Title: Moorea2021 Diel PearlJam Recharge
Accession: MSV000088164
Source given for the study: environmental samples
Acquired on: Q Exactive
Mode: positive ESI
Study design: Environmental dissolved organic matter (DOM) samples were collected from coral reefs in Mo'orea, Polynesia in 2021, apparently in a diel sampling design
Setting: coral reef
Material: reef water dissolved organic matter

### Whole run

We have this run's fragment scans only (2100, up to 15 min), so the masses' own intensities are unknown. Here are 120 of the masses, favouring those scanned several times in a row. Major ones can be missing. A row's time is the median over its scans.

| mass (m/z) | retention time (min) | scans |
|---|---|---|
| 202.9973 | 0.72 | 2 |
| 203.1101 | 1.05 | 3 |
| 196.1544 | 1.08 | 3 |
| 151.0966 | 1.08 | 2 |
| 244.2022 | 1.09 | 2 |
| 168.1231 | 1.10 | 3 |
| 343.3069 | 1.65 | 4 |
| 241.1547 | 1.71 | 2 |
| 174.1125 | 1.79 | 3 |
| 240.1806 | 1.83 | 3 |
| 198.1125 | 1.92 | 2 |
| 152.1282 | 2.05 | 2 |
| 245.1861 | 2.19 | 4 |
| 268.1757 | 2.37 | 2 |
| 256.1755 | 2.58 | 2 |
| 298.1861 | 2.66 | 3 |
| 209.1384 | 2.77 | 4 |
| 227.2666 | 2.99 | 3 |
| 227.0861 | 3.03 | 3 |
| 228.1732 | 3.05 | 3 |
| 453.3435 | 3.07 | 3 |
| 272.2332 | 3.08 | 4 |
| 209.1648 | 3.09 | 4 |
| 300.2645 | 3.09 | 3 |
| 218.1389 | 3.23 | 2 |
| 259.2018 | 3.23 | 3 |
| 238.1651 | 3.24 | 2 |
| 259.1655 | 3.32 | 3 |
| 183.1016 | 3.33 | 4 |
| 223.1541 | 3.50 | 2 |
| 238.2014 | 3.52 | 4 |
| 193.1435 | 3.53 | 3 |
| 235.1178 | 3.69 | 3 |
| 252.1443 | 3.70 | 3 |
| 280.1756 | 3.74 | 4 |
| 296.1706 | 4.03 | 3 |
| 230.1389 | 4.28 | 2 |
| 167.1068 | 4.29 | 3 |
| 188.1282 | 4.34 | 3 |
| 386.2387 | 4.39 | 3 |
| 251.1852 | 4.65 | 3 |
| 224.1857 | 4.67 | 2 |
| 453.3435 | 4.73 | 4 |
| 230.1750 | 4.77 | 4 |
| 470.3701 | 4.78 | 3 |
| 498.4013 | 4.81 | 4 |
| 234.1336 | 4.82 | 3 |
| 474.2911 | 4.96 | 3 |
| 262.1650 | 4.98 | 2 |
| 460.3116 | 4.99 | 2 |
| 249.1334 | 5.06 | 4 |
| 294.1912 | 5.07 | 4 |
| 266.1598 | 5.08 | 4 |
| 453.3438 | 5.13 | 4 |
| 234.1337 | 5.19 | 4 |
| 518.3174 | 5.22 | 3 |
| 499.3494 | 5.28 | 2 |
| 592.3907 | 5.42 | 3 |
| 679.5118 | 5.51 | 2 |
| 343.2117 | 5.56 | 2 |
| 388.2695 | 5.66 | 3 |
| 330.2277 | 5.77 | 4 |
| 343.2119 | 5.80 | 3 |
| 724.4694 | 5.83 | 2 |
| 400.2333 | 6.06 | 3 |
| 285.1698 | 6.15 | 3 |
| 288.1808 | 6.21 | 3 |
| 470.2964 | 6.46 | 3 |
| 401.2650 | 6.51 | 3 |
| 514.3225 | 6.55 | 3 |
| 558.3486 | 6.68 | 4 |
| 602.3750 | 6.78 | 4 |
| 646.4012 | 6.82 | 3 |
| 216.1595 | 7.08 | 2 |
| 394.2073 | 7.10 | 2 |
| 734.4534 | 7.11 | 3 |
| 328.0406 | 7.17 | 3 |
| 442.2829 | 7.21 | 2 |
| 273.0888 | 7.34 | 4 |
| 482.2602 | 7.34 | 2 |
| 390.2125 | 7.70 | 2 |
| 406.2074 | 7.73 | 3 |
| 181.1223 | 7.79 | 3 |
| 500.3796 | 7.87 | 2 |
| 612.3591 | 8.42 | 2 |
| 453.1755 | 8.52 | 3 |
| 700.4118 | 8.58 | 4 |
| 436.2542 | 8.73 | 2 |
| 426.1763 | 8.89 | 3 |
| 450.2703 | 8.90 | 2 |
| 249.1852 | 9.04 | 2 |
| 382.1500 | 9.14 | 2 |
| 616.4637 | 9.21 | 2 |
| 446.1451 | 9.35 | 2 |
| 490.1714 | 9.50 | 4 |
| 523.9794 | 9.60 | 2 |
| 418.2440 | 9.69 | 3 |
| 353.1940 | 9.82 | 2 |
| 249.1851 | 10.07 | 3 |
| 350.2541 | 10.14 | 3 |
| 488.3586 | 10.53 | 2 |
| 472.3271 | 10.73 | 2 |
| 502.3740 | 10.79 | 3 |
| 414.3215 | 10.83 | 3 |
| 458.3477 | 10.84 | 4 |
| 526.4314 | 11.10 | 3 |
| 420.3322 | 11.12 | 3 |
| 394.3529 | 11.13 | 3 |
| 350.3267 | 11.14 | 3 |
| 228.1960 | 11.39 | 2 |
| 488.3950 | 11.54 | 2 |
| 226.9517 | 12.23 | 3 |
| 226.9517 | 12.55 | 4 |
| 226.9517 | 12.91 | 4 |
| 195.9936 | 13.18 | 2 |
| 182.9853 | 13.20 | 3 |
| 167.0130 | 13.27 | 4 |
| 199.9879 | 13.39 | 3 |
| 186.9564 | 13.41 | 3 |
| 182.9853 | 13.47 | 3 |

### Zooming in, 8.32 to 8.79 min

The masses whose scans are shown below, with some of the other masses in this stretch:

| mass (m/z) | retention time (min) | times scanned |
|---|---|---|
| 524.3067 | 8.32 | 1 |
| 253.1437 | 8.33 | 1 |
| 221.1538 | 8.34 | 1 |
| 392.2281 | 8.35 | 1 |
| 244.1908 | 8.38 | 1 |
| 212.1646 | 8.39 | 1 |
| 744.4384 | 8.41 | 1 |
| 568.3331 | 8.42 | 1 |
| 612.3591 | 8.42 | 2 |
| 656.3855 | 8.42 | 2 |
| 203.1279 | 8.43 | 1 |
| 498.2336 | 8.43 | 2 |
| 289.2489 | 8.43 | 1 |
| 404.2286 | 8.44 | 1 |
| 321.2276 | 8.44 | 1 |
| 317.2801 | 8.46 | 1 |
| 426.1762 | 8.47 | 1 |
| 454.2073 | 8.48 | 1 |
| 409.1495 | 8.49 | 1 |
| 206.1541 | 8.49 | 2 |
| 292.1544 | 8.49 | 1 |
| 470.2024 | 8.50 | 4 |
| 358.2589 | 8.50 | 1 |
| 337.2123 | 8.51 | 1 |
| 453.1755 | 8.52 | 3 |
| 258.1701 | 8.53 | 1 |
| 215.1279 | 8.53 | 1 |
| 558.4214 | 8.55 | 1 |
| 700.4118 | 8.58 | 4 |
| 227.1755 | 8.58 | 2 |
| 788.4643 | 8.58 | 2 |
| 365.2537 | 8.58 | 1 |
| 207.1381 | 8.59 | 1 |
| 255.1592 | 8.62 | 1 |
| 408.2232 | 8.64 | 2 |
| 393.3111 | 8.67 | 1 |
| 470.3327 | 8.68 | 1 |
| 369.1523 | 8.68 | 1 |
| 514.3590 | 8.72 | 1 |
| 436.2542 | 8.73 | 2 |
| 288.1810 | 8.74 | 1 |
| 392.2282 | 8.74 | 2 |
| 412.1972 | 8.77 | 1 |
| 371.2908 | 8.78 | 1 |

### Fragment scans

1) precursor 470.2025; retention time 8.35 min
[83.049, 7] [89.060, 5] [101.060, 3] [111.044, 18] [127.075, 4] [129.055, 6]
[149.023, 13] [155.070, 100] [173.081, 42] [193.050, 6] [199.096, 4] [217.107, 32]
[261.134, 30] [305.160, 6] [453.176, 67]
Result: C22H32NO10+; most likely C22H28O10 as [M+NH4]+. No structure assigned.
Structure candidates for C22H28O10 [M+NH4]+, most likely first: O=C1CCCCC(=O)OCCOCCOC(=O)c2ccccc2C(=O)OCCOCCO1 43%; O=C1CCCCC(=O)OCCOCCOC(=O)c2cccc(c2)C(=O)OCCOCCO1 5%; O=C1CCCCC(=O)OCCOC(=O)c2ccccc2C(=O)OCCOCCOCCO1 (in silico) 4%; something else 48%
Annotated peaks: 83.049: C5H7O+; 89.060: C4H9O2+; 111.044: C6H7O2+; 127.075: C7H11O2+; 129.055: C6H9O3+; 149.023: C8H5O3+; 155.070: C8H11O3+; 173.081: C8H13O4+; 193.050: C10H9O4+; 217.107: C10H17O5+; 261.134: C12H21O6+; 305.160: C14H25O7+; 453.176: C22H29O10+

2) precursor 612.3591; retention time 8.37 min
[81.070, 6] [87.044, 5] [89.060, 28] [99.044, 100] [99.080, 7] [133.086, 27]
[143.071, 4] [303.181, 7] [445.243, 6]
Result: C28H54NO13+; most likely C28H50O13 as [M+NH4]+. No structure assigned. Likely class: Carboxylic acids and derivatives.
Annotated peaks: 81.070: C6H9+; 87.044: C4H7O2+; 89.060: C4H9O2+; 99.044: C5H7O2+; 99.080: C6H11O+; 133.086: C6H13O3+; 143.071: C7H11O3+; 303.181: C15H27O6+

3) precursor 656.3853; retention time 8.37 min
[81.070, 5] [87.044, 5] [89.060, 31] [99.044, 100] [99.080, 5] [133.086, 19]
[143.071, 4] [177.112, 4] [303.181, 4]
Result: C30H58NO14+; most likely C30H54O14 as [M+NH4]+. No structure assigned. Likely class: Carboxylic acids and derivatives.
Annotated peaks: 81.070: C6H9+; 87.044: C4H7O2+; 89.060: C4H9O2+; 99.044: C5H7O2+; 99.080: C6H11O+; 133.086: C6H13O3+

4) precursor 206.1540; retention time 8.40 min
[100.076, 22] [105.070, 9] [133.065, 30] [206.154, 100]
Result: C13H20NO+; most likely C13H19NO as [M+H]+. No structure assigned. Likely class: Benzene and substituted derivatives.
Annotated peaks: 100.076: C5H10NO+; 105.070: C8H9+; 133.065: C9H9O+; 206.154: C13H20NO+ precursor

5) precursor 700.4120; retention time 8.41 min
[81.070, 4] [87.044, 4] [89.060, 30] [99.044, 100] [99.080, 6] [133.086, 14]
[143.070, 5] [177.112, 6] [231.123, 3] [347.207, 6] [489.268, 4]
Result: C32H62NO15+; most likely C32H58O15 as [M+NH4]+. No structure assigned.
Annotated peaks: 81.070: C6H9+; 87.044: C4H7O2+; 89.060: C4H9O2+; 99.044: C5H7O2+; 99.080: C6H11O+; 133.086: C6H13O3+; 143.070: C7H11O3+; 177.112: C8H17O4+; 347.207: C17H31O7+

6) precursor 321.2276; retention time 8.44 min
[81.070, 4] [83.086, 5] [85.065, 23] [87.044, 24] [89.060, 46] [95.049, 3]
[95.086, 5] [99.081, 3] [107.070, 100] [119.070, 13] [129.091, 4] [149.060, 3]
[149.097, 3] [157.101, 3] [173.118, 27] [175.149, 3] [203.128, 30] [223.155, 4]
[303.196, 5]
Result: C16H33O6+; most likely C16H32O6 as [M+H]+. No structure assigned.
Annotated peaks: 83.086: C6H11+; 85.065: C5H9O+; 87.044: C4H7O2+; 89.060: C4H9O2+; 95.086: C7H11+; 107.070: C4H11O3+; 119.070: C5H11O3+; 173.118: C9H17O3+; 203.128: C10H19O4+

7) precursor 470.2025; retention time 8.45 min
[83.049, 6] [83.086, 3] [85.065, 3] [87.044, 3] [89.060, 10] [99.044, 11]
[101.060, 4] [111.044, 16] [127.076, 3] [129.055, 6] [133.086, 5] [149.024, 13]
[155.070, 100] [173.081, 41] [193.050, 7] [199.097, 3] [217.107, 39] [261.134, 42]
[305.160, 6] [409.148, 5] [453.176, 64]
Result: C22H32NO10+; most likely C22H28O10 as [M+NH4]+. No structure assigned.
Structure candidates for C22H28O10 [M+NH4]+, most likely first: O=C1CCCCC(=O)OCCOCCOC(=O)c2ccccc2C(=O)OCCOCCO1 43%; O=C1CCCCC(=O)OCCOCCOC(=O)c2cccc(c2)C(=O)OCCOCCO1 5%; O=C1CCCCC(=O)OCCOC(=O)c2ccccc2C(=O)OCCOCCOCCO1 (in silico) 4%; something else 48%
Annotated peaks: 83.049: C5H7O+; 89.060: C4H9O2+; 99.044: C5H7O2+; 111.044: C6H7O2+; 129.055: C6H9O3+; 133.086: C6H13O3+; 149.024: C8H5O3+; 155.070: C8H11O3+; 173.081: C8H13O4+; 193.050: C10H9O4+; 217.107: C10H17O5+; 261.134: C12H21O6+; 305.160: C14H25O7+; 409.148: C20H25O9+; 453.176: C22H29O10+

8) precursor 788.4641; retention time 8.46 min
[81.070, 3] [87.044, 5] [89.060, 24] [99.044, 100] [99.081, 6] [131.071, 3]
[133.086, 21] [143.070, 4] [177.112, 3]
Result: C36H70NO17+; most likely C36H66O17 as [M+NH4]+. No structure assigned.
Annotated peaks: 87.044: C4H7O2+; 89.060: C4H9O2+; 99.044: C5H7O2+; 99.081: C6H11O+; 133.086: C6H13O3+

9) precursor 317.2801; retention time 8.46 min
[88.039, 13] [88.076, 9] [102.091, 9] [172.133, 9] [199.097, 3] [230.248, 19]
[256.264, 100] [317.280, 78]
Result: The ion is C17H37N2O3+.
Structure candidates for C17H36N2O3 [M+H]+, most likely first: CCCCCCCCCCCCN(CCO)CCOC(N)=O (in silico) 11%; something else 89%
Annotated peaks: 88.039: C3H6NO2+; 88.076: C4H10NO+; 102.091: C5H12NO+; 172.133: C9H18NO2+; 230.248: C14H32NO+; 256.264: C16H34NO+; 317.280: C17H37N2O3+ precursor

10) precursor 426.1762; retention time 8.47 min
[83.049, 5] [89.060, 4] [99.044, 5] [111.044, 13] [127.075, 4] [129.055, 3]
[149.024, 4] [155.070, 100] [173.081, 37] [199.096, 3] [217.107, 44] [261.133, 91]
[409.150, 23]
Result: C20H28NO9+; most likely C20H24O9 as [M+NH4]+. No structure assigned. Likely class: Carboxylic acids and derivatives.
Structure candidates for C20H24O9 [M+NH4]+, most likely first: O=C1CCCCC(=O)OCCOC(=O)c2ccccc2C(=O)OCCOCCO1 42%; O=C1CCCCC(=O)OCCOC(=O)c2cccc(c2)C(=O)OCCOCCO1 12%; something else 46%
Annotated peaks: 83.049: C5H7O+; 89.060: C4H9O2+; 99.044: C5H7O2+; 111.044: C6H7O2+; 155.070: C8H11O3+; 173.081: C8H13O4+; 217.107: C10H17O5+; 261.133: C12H21O6+; 409.150: C20H25O9+

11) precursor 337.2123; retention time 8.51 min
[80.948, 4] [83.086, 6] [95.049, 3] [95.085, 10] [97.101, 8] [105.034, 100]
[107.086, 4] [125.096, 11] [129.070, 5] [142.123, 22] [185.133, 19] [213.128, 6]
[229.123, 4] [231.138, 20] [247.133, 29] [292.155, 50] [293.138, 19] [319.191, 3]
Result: Tentative composition C18H29N2O4+.
Annotated peaks: 83.086: C6H11+; 95.085: C7H11+; 97.101: C7H13+; 105.034: C7H5O+; 125.096: C8H13O+; 129.070: C10H9+; 142.123: C8H16NO+; 185.133: C14H17+; 213.128: C15H17O+; 229.123: C15H17O2+; 231.138: C15H19O2+; 247.133: C15H19O3+; 292.155: C16H22NO4+

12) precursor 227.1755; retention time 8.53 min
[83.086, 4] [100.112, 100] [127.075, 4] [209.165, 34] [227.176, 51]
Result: The ion is C12H23N2O2+.
Annotated peaks: 83.086: C6H11+; 100.112: C6H14N+; 209.165: C12H21N2O+; 227.176: C12H23N2O2+ precursor

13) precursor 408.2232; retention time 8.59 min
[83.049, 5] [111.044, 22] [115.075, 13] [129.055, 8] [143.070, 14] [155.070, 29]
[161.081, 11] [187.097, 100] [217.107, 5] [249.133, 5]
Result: C18H34NO9+; most likely C18H30O9 as [M+NH4]+. No structure assigned. Likely class: Carboxylic acids and derivatives.
Structure candidates for C18H30O9 [M+NH4]+, most likely first: COC(=O)CCCCC(=O)OCCOCCOC(=O)CCCCC(=O)OC (in silico) 16%; CCCC(C(=O)OC)C(=O)OCCOCCOC(=O)C(CCC)C(=O)OC 5%; COC(=O)C(C(=O)OCCOCCOC(=O)C(C(=O)OC)C(C)C)C(C)C 5%; something else 74%
Annotated peaks: 83.049: C5H7O+; 111.044: C6H7O2+; 115.075: C6H11O2+; 129.055: C6H9O3+; 143.070: C7H11O3+; 155.070: C8H11O3+; 161.081: C7H13O4+; 187.097: C9H15O4+; 217.107: C10H17O5+; 249.133: C11H21O6+

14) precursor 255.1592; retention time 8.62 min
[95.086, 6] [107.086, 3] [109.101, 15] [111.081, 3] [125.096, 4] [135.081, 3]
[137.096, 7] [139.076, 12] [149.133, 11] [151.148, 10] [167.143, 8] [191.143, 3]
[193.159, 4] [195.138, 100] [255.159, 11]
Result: The ion is C14H23O4+.
Annotated peaks: 95.086: C7H11+; 109.101: C8H13+; 137.096: C9H13O+; 139.076: C8H11O2+; 149.133: C11H17+; 151.148: C11H19+; 167.143: C11H19O+; 193.159: C13H21O+; 195.138: C12H19O2+; 255.159: C14H23O4+ precursor

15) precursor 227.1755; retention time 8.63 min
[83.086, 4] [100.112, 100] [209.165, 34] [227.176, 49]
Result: The ion is C12H23N2O2+.
Annotated peaks: 100.112: C6H14N+; 209.165: C12H21N2O+; 227.176: C12H23N2O2+ precursor

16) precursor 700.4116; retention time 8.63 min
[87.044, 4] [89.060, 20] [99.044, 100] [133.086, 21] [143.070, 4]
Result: C32H62NO15+; most likely C32H58O15 as [M+NH4]+. No structure assigned. Likely class: Carboxylic acids and derivatives.
Annotated peaks: 89.060: C4H9O2+; 99.044: C5H7O2+; 133.086: C6H13O3+; 143.070: C7H11O3+

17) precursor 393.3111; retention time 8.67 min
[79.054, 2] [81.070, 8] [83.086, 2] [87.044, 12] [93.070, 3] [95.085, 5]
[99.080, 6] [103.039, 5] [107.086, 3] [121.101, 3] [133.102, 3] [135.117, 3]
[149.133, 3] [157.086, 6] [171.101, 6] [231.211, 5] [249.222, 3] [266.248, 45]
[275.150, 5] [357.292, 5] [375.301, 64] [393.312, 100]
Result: The ion is C23H41N2O3+.
Annotated peaks: 81.070: C6H9+; 87.044: C4H7O2+; 93.070: C7H9+; 95.085: C7H11+; 99.080: C6H11O+; 103.039: C4H7O3+; 107.086: C8H11+; 121.101: C9H13+; 133.102: C10H13+; 135.117: C10H15+; 157.086: C8H13O3+; 171.101: C9H15O3+; 231.211: C17H27+; 249.222: C17H29O+; 266.248: C17H32NO+; 375.301: C23H39N2O2+; 393.312: C23H41N2O3+ precursor

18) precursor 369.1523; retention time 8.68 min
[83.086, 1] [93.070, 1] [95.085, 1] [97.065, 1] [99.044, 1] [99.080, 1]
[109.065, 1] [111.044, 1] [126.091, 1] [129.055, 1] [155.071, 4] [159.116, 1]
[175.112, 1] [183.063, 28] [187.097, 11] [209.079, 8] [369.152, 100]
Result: C16H26NaO8+; most likely C16H26O8 as [M+Na]+. No structure assigned.
Structure candidates for C16H26O8 [M+Na]+, most likely first: COC(=O)CCCCC(=O)OCCOC(=O)CCCCC(=O)OC (in silico) 14%; COC(=O)CCCCC(=O)COCOC(=O)CCCCC(=O)OC 6%; something else 80%
Annotated peaks: 95.085: C7H11+; 99.044: C5H7O2+; 111.044: C6H7O2+; 155.071: C8H11O3+; 175.112: C12H15O+; 183.063: C7H12NaO4+; 187.097: C9H15O4+; 209.079: C9H14NaO4+; 369.152: C16H26NaO8+ precursor

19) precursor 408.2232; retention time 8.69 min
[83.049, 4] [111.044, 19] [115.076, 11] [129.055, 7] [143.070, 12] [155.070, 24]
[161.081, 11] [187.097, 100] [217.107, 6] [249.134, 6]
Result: C18H34NO9+; most likely C18H30O9 as [M+NH4]+. No structure assigned. Likely class: Carboxylic acids and derivatives.
Structure candidates for C18H30O9 [M+NH4]+, most likely first: COC(=O)CCCCC(=O)OCCOCCOC(=O)CCCCC(=O)OC (in silico) 16%; CCCC(C(=O)OC)C(=O)OCCOCCOC(=O)C(CCC)C(=O)OC 5%; COC(=O)C(C(=O)OCCOCCOC(=O)C(C(=O)OC)C(C)C)C(C)C 5%; something else 74%
Annotated peaks: 83.049: C5H7O+; 111.044: C6H7O2+; 115.076: C6H11O2+; 129.055: C6H9O3+; 143.070: C7H11O3+; 155.070: C8H11O3+; 161.081: C7H13O4+; 187.097: C9H15O4+; 217.107: C10H17O5+; 249.134: C11H21O6+

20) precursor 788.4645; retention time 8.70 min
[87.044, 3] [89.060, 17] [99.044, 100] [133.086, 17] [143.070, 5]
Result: C36H70NO17+; most likely C36H66O17 as [M+NH4]+. No structure assigned.
Annotated peaks: 89.060: C4H9O2+; 99.044: C5H7O2+; 133.086: C6H13O3+; 143.070: C7H11O3+

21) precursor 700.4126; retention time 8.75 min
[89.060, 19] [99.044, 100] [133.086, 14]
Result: C32H62NO15+; most likely C32H58O15 as [M+NH4]+. No structure assigned. Likely class: Carboxylic acids and derivatives.
Annotated peaks: 89.060: C4H9O2+; 99.044: C5H7O2+; 133.086: C6H13O3+

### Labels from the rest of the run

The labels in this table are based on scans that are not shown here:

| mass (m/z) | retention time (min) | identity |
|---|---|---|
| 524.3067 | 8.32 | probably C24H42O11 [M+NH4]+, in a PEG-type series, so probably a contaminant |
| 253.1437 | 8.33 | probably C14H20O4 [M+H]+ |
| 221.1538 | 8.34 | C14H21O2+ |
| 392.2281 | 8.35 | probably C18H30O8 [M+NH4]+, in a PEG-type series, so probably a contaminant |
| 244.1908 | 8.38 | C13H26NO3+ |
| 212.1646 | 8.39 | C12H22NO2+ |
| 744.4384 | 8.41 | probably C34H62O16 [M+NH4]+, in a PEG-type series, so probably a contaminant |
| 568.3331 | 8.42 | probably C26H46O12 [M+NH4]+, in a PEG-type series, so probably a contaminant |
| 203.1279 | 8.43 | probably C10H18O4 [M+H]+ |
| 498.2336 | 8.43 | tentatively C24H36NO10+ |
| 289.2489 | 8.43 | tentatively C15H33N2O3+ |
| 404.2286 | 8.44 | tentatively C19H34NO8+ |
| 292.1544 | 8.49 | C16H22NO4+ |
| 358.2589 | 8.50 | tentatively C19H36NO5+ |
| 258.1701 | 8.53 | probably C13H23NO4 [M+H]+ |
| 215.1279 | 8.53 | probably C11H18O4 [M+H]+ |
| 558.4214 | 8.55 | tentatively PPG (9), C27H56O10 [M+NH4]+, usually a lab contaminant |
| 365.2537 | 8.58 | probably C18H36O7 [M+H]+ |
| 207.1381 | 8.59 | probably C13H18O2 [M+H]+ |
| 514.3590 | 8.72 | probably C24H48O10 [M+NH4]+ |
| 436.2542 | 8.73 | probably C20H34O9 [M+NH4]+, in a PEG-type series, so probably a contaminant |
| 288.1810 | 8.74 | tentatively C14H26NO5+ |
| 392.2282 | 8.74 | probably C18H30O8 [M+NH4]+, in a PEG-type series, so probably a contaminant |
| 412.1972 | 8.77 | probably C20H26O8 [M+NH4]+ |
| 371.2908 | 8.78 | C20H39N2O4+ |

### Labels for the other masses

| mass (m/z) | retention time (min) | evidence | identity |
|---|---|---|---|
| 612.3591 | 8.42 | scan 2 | probably C28H50O13 [M+NH4]+, in a PEG-type series, so probably a contaminant |
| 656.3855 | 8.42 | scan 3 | probably C30H54O14 [M+NH4]+, in a PEG-type series, so probably a contaminant |
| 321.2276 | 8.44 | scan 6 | probably C16H32O6 [M+H]+ |
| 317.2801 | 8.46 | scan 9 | C17H37N2O3+ |
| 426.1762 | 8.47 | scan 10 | probably C20H24O9 [M+NH4]+ |
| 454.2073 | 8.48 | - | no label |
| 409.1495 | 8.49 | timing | probably [M+H]+ of the molecule that gives 426.1762 (C20H24O9) |
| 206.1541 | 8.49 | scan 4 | probably C13H19NO [M+H]+ |
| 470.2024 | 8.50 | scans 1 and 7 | probably C22H28O10 [M+NH4]+ |
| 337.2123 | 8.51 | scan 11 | tentatively C18H29N2O4+ |
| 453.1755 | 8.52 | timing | probably [M+H]+ of the molecule that gives 470.2024 (C22H28O10) |
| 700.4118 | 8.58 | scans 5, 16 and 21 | probably C32H58O15 [M+NH4]+, in a PEG-type series, so probably a contaminant |
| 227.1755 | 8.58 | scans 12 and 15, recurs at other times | C12H23N2O2+ (perhaps background, or a peak's tail) |
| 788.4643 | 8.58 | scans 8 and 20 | probably C36H66O17 [M+NH4]+, in a PEG-type series, so probably a contaminant |
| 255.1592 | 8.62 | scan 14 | C14H23O4+ |
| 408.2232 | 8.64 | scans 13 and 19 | probably C18H30O9 [M+NH4]+ |
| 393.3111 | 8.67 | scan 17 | C23H41N2O3+ |
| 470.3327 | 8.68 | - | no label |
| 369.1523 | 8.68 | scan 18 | probably C16H26O8 [M+Na]+ |

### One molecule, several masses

- At 8.47 min, 2 masses probably come from one molecule, C20H24O9: 426.1762 [M+NH4]+ and 409.1495 [M+H]+.
- At 8.50 min, 2 masses probably come from one molecule, C22H28O10: 470.2024 [M+NH4]+ and 453.1755 [M+H]+.